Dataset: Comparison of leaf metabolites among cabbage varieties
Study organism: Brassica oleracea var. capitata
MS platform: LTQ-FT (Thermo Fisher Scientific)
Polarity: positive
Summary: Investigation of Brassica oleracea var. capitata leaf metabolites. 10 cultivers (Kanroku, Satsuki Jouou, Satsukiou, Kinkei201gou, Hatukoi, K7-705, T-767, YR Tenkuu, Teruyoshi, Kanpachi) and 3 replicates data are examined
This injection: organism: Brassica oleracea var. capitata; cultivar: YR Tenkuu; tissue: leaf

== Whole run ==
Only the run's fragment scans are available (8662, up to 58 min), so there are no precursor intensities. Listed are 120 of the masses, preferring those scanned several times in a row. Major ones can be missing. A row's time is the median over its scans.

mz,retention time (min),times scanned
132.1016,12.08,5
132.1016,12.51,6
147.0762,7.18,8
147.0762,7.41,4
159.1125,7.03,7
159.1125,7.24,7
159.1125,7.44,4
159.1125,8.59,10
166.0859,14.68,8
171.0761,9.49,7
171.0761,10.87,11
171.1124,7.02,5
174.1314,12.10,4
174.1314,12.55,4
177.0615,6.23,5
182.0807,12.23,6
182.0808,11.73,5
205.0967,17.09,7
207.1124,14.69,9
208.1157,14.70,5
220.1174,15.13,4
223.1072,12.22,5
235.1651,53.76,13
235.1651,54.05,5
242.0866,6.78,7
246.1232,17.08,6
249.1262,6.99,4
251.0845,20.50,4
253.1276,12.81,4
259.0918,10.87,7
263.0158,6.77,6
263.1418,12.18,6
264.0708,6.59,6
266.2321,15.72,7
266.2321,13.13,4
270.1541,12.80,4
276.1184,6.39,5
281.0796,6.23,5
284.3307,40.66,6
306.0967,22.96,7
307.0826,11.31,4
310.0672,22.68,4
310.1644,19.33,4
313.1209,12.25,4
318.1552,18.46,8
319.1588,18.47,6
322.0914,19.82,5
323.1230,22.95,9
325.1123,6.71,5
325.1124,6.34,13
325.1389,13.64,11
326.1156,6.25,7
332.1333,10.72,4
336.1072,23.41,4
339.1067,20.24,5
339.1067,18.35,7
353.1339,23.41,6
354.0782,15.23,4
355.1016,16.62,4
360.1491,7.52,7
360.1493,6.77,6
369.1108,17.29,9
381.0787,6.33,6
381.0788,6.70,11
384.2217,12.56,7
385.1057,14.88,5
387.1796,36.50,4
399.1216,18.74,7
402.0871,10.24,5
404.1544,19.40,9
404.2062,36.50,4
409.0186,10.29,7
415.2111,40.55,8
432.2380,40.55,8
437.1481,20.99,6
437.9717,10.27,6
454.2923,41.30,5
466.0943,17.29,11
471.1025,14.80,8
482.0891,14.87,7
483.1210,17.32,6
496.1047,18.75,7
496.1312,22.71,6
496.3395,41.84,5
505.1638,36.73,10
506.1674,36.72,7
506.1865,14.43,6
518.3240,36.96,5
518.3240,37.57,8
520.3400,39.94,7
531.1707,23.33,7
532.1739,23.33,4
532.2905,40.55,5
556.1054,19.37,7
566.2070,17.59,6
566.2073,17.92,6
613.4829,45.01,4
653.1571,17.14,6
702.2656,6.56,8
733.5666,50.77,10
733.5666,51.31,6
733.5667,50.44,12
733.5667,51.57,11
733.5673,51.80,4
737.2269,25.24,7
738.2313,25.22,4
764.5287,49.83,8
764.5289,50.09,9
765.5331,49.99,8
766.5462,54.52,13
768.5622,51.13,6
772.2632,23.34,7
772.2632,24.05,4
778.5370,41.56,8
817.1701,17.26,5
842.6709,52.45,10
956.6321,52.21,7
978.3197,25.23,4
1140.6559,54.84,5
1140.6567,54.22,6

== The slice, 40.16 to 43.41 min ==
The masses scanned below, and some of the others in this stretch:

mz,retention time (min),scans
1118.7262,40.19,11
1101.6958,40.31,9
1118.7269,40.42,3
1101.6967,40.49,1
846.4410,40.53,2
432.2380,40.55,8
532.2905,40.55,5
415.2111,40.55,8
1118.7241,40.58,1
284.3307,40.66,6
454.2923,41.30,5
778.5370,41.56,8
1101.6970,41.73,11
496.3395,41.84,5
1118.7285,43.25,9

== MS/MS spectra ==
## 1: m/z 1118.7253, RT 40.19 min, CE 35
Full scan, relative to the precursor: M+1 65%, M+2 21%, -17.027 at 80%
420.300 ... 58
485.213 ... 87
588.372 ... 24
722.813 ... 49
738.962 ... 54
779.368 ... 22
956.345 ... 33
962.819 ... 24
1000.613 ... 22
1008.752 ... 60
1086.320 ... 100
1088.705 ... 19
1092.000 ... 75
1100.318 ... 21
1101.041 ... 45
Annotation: Ion formula probably C60H96N9O11+. Another ion of the same compound would help confirm this. Some main peaks are unassigned, so the spectrum may be mixed.

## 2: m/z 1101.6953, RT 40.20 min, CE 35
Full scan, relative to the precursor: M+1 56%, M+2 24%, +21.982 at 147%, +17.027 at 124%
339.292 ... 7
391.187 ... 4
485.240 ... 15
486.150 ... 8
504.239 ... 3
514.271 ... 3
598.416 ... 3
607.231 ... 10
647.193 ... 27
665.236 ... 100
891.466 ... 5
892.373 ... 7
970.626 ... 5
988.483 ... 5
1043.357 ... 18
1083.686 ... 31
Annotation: Tentatively Aureobasidin A, CCC(C)C1NC(=O)C2CCCN2C(=O)C(Cc2ccccc2)N(C)C(=O)C(Cc2ccccc2)NC(=O)C(C(C)C)N(C)C(=O)C(C(C)CC)OC(=O)C(C(C)(C)O)N(C)C(=O)C(CC(C)C)NC(=O)C(C(C)C)N(C)C1=O or a related isomer (C60H92N8O11, [M+H]+). This scan alone may not settle the call. Estimated probability 0.52.
Assigned peaks: 647.193 C32H31N4O11+ | 665.236 C30H33N8O10+ | 891.466 C45H63N8O11+ | 1083.686 C60H91N8O10+

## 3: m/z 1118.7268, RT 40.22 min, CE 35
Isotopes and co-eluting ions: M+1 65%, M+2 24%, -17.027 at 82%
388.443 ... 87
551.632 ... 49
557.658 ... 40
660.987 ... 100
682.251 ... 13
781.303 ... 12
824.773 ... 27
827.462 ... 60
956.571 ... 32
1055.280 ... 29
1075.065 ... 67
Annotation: Ion formula probably C60H96N9O11+. Another ion of the same compound would help confirm this. Some main peaks are unassigned, so the spectrum may be mixed.

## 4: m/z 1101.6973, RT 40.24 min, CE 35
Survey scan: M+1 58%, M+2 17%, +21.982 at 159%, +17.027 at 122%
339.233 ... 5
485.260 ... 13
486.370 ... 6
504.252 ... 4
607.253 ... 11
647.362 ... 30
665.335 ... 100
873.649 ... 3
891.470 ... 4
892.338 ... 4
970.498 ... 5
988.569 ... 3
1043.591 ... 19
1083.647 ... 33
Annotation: Tentatively Aureobasidin A, CCC(C)C1NC(=O)C2CCCN2C(=O)C(Cc2ccccc2)N(C)C(=O)C(Cc2ccccc2)NC(=O)C(C(C)C)N(C)C(=O)C(C(C)CC)OC(=O)C(C(C)(C)O)N(C)C(=O)C(CC(C)C)NC(=O)C(C(C)C)N(C)C1=O or a related isomer (C60H92N8O11, [M+H]+). This scan alone may not settle the call. Estimated probability 0.52.

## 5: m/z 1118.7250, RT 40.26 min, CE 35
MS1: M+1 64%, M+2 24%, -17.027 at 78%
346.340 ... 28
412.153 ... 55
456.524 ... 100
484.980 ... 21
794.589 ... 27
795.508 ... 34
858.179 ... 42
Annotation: Ion formula probably C60H96N9O11+. Another ion of the same compound would help confirm this. Some main peaks are unassigned, so the spectrum may be mixed.

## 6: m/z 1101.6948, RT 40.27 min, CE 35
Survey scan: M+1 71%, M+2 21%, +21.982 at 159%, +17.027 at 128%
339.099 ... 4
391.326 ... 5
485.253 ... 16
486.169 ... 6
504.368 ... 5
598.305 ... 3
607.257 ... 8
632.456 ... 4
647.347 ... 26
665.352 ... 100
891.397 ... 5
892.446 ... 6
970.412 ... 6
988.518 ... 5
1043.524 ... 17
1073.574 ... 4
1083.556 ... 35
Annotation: Tentatively Aureobasidin A, CCC(C)C1NC(=O)C2CCCN2C(=O)C(Cc2ccccc2)N(C)C(=O)C(Cc2ccccc2)NC(=O)C(C(C)C)N(C)C(=O)C(C(C)CC)OC(=O)C(C(C)(C)O)N(C)C(=O)C(CC(C)C)NC(=O)C(C(C)C)N(C)C1=O or a related isomer (C60H92N8O11, [M+H]+). Estimated probability 0.56.

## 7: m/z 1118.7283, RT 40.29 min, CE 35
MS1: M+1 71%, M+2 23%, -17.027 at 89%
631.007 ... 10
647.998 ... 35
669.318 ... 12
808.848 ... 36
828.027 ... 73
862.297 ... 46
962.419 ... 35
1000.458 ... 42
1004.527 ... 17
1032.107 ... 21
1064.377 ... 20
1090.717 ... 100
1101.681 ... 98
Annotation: Ion formula probably C60H96N9O11+. Another ion of the same compound would help confirm this. Some main peaks are unassigned, so the spectrum may be mixed.

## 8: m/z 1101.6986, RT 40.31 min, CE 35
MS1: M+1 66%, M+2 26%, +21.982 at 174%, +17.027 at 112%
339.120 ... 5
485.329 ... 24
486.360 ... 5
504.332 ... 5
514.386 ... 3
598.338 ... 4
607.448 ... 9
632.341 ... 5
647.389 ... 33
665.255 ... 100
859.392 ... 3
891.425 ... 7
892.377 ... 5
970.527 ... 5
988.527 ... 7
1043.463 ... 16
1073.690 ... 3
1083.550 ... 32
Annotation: Tentatively Aureobasidin A, CCC(C)C1NC(=O)C2CCCN2C(=O)C(Cc2ccccc2)N(C)C(=O)C(Cc2ccccc2)NC(=O)C(C(C)C)N(C)C(=O)C(C(C)CC)OC(=O)C(C(C)(C)O)N(C)C(=O)C(CC(C)C)NC(=O)C(C(C)C)N(C)C1=O or a related isomer (C60H92N8O11, [M+H]+). Estimated probability 0.52. Class: Peptidomimetics. This scan alone may not settle the call.
Assigned peaks: 665.255 C32H37N6O10+

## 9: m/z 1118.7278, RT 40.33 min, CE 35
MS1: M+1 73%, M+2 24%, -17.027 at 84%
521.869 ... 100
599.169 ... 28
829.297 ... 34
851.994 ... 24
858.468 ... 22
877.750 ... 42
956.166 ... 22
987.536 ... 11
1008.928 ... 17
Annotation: Ion formula probably C60H96N9O11+. Another ion of the same compound would help confirm this. Some main peaks are unassigned, so the spectrum may be mixed.

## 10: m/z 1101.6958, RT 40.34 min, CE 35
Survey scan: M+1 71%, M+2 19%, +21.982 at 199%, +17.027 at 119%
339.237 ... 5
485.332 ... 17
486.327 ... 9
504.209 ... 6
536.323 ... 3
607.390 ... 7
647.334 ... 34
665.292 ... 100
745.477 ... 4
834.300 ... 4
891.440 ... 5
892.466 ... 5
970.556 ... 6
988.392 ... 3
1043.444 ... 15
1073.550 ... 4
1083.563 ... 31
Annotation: Tentatively Aureobasidin A, CCC(C)C1NC(=O)C2CCCN2C(=O)C(Cc2ccccc2)N(C)C(=O)C(Cc2ccccc2)NC(=O)C(C(C)C)N(C)C(=O)C(C(C)CC)OC(=O)C(C(C)(C)O)N(C)C(=O)C(CC(C)C)NC(=O)C(C(C)C)N(C)C1=O or a related isomer (C60H92N8O11, [M+H]+). Estimated probability 0.52. Class: Peptidomimetics. This scan alone may not settle the call.

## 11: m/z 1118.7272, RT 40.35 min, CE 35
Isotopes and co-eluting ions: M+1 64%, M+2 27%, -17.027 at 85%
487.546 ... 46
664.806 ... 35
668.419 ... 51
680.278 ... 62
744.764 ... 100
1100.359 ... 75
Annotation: Ion formula probably C60H96N9O11+. Another ion of the same compound would help confirm this. Some main peaks are unassigned, so the spectrum may be mixed.

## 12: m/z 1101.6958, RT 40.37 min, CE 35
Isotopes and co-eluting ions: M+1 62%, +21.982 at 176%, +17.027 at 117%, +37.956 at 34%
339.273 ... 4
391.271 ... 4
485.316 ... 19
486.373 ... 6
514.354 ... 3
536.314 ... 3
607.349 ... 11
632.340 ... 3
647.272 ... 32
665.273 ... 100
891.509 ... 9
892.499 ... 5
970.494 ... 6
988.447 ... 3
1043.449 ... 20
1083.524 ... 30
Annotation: Tentatively Aureobasidin A, CCC(C)C1NC(=O)C2CCCN2C(=O)C(Cc2ccccc2)N(C)C(=O)C(Cc2ccccc2)NC(=O)C(C(C)C)N(C)C(=O)C(C(C)CC)OC(=O)C(C(C)(C)O)N(C)C(=O)C(CC(C)C)NC(=O)C(C(C)C)N(C)C1=O or a related isomer (C60H92N8O11, [M+H]+). Estimated probability 0.56.
Assigned peaks: 891.509 C49H71N4O11+ | 892.499 C48H70N5O11+

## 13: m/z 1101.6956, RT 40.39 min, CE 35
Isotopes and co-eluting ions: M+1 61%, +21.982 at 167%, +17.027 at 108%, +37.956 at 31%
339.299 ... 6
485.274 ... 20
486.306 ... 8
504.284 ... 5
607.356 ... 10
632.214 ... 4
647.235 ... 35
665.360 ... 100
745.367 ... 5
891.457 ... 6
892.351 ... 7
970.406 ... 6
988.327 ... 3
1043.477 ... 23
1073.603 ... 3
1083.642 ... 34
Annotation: Tentatively Aureobasidin A, CCC(C)C1NC(=O)C2CCCN2C(=O)C(Cc2ccccc2)N(C)C(=O)C(Cc2ccccc2)NC(=O)C(C(C)C)N(C)C(=O)C(C(C)CC)OC(=O)C(C(C)(C)O)N(C)C(=O)C(CC(C)C)NC(=O)C(C(C)C)N(C)C1=O or a related isomer (C60H92N8O11, [M+H]+). This scan alone may not settle the call. Estimated probability 0.52.
Assigned peaks: 647.235 C33H35N4O10+ | 891.457 C45H63N8O11+

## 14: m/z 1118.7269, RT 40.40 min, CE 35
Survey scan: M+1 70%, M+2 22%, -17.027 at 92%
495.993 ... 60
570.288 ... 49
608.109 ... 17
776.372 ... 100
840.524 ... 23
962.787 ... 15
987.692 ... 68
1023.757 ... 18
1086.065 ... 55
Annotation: Ion formula probably C60H96N9O11+. Another ion of the same compound would help confirm this. Estimated probability 0.80.

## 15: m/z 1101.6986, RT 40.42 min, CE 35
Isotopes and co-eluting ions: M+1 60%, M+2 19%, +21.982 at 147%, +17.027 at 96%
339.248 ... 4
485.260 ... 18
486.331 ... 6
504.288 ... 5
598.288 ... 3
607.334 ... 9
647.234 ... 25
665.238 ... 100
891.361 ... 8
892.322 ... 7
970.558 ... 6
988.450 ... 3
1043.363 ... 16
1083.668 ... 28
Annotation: Tentatively Aureobasidin A, CCC(C)C1NC(=O)C2CCCN2C(=O)C(Cc2ccccc2)N(C)C(=O)C(Cc2ccccc2)NC(=O)C(C(C)C)N(C)C(=O)C(C(C)CC)OC(=O)C(C(C)(C)O)N(C)C(=O)C(CC(C)C)NC(=O)C(C(C)C)N(C)C1=O or a related isomer (C60H92N8O11, [M+H]+). Estimated probability 0.52. Class: Peptidomimetics. This scan alone may not settle the call.
Assigned peaks: 647.234 C33H35N4O10+ | 665.238 C30H33N8O10+

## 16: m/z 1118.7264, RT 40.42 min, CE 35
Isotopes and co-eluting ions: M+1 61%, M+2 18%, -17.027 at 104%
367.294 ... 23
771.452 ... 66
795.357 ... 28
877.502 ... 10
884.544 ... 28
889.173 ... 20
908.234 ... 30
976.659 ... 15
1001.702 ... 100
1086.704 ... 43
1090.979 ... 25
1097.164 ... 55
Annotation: Ion formula probably C60H96N9O11+. Another ion of the same compound would help confirm this.

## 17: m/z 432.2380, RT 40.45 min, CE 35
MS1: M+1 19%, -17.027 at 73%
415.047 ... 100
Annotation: Ion formula probably C24H34NO6+. This scan alone may not settle the call. Some main peaks are unassigned, so the spectrum may be mixed.

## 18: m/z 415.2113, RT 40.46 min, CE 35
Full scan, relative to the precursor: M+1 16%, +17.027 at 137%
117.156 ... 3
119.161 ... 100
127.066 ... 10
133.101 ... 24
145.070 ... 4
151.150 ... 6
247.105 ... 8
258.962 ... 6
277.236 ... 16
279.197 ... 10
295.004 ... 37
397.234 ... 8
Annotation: Ion formula probably C24H31O6+. Another ion of the same compound would help confirm this. Some main peaks are unassigned, so the spectrum may be mixed.

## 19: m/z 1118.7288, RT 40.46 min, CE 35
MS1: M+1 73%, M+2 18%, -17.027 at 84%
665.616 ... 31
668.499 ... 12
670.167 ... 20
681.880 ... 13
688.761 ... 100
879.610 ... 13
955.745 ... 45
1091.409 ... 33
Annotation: Ion formula probably C60H96N9O11+. Another ion of the same compound would help confirm this. Some main peaks are unassigned, so the spectrum may be mixed.

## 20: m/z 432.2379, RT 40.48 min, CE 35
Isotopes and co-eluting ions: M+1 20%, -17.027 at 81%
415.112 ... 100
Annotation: Ion formula probably C24H34NO6+. This scan alone may not settle the call. Some main peaks are unassigned, so the spectrum may be mixed.

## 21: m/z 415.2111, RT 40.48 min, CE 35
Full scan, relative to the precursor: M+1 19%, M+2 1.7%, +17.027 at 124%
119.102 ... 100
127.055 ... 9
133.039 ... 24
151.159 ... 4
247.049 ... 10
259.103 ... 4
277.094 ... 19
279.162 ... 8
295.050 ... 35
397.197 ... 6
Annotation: Ion formula probably C24H31O6+. Another ion of the same compound would help confirm this. Some main peaks are unassigned, so the spectrum may be mixed.

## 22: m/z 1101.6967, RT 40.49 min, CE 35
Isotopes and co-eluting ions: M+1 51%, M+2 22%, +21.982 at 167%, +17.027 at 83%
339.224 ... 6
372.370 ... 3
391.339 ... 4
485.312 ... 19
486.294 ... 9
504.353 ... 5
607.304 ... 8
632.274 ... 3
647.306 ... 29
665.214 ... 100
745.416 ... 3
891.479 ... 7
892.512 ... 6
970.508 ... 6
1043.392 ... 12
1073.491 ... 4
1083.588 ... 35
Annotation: Tentatively Aureobasidin A, CCC(C)C1NC(=O)C2CCCN2C(=O)C(Cc2ccccc2)N(C)C(=O)C(Cc2ccccc2)NC(=O)C(C(C)C)N(C)C(=O)C(C(C)CC)OC(=O)C(C(C)(C)O)N(C)C(=O)C(CC(C)C)NC(=O)C(C(C)C)N(C)C1=O or a related isomer (C60H92N8O11, [M+H]+). Estimated probability 0.52. Class: Peptidomimetics. This scan alone may not settle the call.
Assigned peaks: 665.214 C31H33N6O11+ | 891.479 C47H67N6O11+

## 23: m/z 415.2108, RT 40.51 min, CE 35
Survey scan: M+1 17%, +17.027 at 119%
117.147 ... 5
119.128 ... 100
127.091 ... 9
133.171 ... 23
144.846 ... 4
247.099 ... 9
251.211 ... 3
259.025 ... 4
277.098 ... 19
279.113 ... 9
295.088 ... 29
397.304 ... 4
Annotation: Ion formula probably C24H31O6+. Another ion of the same compound would help confirm this. Some main peaks are unassigned, so the spectrum may be mixed.

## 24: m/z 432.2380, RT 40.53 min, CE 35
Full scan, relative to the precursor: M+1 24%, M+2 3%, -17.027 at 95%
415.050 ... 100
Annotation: Ion formula probably C24H34NO6+. This scan alone may not settle the call. Some main peaks are unassigned, so the spectrum may be mixed.

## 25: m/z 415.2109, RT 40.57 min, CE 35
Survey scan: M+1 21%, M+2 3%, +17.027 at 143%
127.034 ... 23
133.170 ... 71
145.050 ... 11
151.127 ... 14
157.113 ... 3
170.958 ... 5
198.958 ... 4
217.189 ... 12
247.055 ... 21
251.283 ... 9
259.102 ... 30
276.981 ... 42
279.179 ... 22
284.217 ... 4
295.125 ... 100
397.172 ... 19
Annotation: Ion formula probably C24H31O6+. Another ion of the same compound would help confirm this. Some main peaks are unassigned, so the spectrum may be mixed.

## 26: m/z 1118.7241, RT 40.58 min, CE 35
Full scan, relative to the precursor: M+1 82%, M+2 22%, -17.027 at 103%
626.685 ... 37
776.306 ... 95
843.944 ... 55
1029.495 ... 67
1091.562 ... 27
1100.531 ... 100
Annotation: Ion formula probably C60H96N9O11+. Another ion of the same compound would help confirm this. Some main peaks are unassigned, so the spectrum may be mixed.

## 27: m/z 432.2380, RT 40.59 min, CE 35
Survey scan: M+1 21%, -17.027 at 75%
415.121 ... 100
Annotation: Ion formula probably C24H34NO6+. This scan alone may not settle the call. Some main peaks are unassigned, so the spectrum may be mixed.

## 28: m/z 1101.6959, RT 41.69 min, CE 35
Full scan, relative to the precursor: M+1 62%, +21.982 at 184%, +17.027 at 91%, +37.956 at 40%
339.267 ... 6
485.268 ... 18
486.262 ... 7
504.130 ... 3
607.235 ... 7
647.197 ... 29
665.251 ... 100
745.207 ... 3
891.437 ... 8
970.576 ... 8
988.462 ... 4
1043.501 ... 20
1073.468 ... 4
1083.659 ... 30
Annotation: Tentatively Aureobasidin A, CCC(C)C1NC(=O)C2CCCN2C(=O)C(Cc2ccccc2)N(C)C(=O)C(Cc2ccccc2)NC(=O)C(C(C)C)N(C)C(=O)C(C(C)CC)OC(=O)C(C(C)(C)O)N(C)C(=O)C(CC(C)C)NC(=O)C(C(C)C)N(C)C1=O or a related isomer (C60H92N8O11, [M+H]+). This scan alone may not settle the call. Estimated probability 0.52.
Assigned peaks: 647.197 C32H31N4O11+

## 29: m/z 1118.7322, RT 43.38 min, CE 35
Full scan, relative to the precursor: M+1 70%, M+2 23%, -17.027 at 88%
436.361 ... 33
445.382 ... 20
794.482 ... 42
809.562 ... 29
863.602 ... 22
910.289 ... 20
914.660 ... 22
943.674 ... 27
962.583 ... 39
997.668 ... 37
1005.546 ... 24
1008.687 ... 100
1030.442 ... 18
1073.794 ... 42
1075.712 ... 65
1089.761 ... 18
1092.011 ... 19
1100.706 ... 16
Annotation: Ion formula probably C60H96N9O11+. Another ion of the same compound would help confirm this. Estimated probability 0.76.
Assigned peaks: 1075.712 C59H95N8O10+ | 1100.706 C60H94N9O10+

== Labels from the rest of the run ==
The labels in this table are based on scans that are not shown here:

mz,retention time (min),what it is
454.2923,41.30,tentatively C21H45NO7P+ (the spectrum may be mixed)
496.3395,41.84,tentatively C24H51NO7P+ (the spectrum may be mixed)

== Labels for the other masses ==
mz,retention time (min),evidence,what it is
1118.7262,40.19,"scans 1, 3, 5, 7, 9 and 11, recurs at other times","tentatively C60H96N9O11+ (the spectrum may be mixed) (perhaps background, or a peak's tail)"
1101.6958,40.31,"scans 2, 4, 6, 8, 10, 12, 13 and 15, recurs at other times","tentatively Aureobasidin A or an isomer, C60H92N8O11 [M+H]+ (perhaps background, or a peak's tail)"
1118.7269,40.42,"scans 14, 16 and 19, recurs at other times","tentatively C60H96N9O11+ (perhaps background, or a peak's tail)"
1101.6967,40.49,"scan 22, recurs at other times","tentatively Aureobasidin A or an isomer, C60H92N8O11 [M+H]+ (perhaps background, or a peak's tail)"
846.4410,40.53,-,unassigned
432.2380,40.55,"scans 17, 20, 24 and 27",tentatively C24H34NO6+ (the spectrum may be mixed)
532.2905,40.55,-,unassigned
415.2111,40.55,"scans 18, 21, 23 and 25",tentatively C24H31O6+ (the spectrum may be mixed)
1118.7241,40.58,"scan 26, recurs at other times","tentatively C60H96N9O11+ (the spectrum may be mixed) (perhaps background, or a peak's tail)"
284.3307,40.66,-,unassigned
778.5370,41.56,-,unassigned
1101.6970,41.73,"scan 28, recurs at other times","tentatively Aureobasidin A or an isomer, C60H92N8O11 [M+H]+ (perhaps background, or a peak's tail)"
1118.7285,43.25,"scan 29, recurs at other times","tentatively C60H96N9O11+ (perhaps background, or a peak's tail)"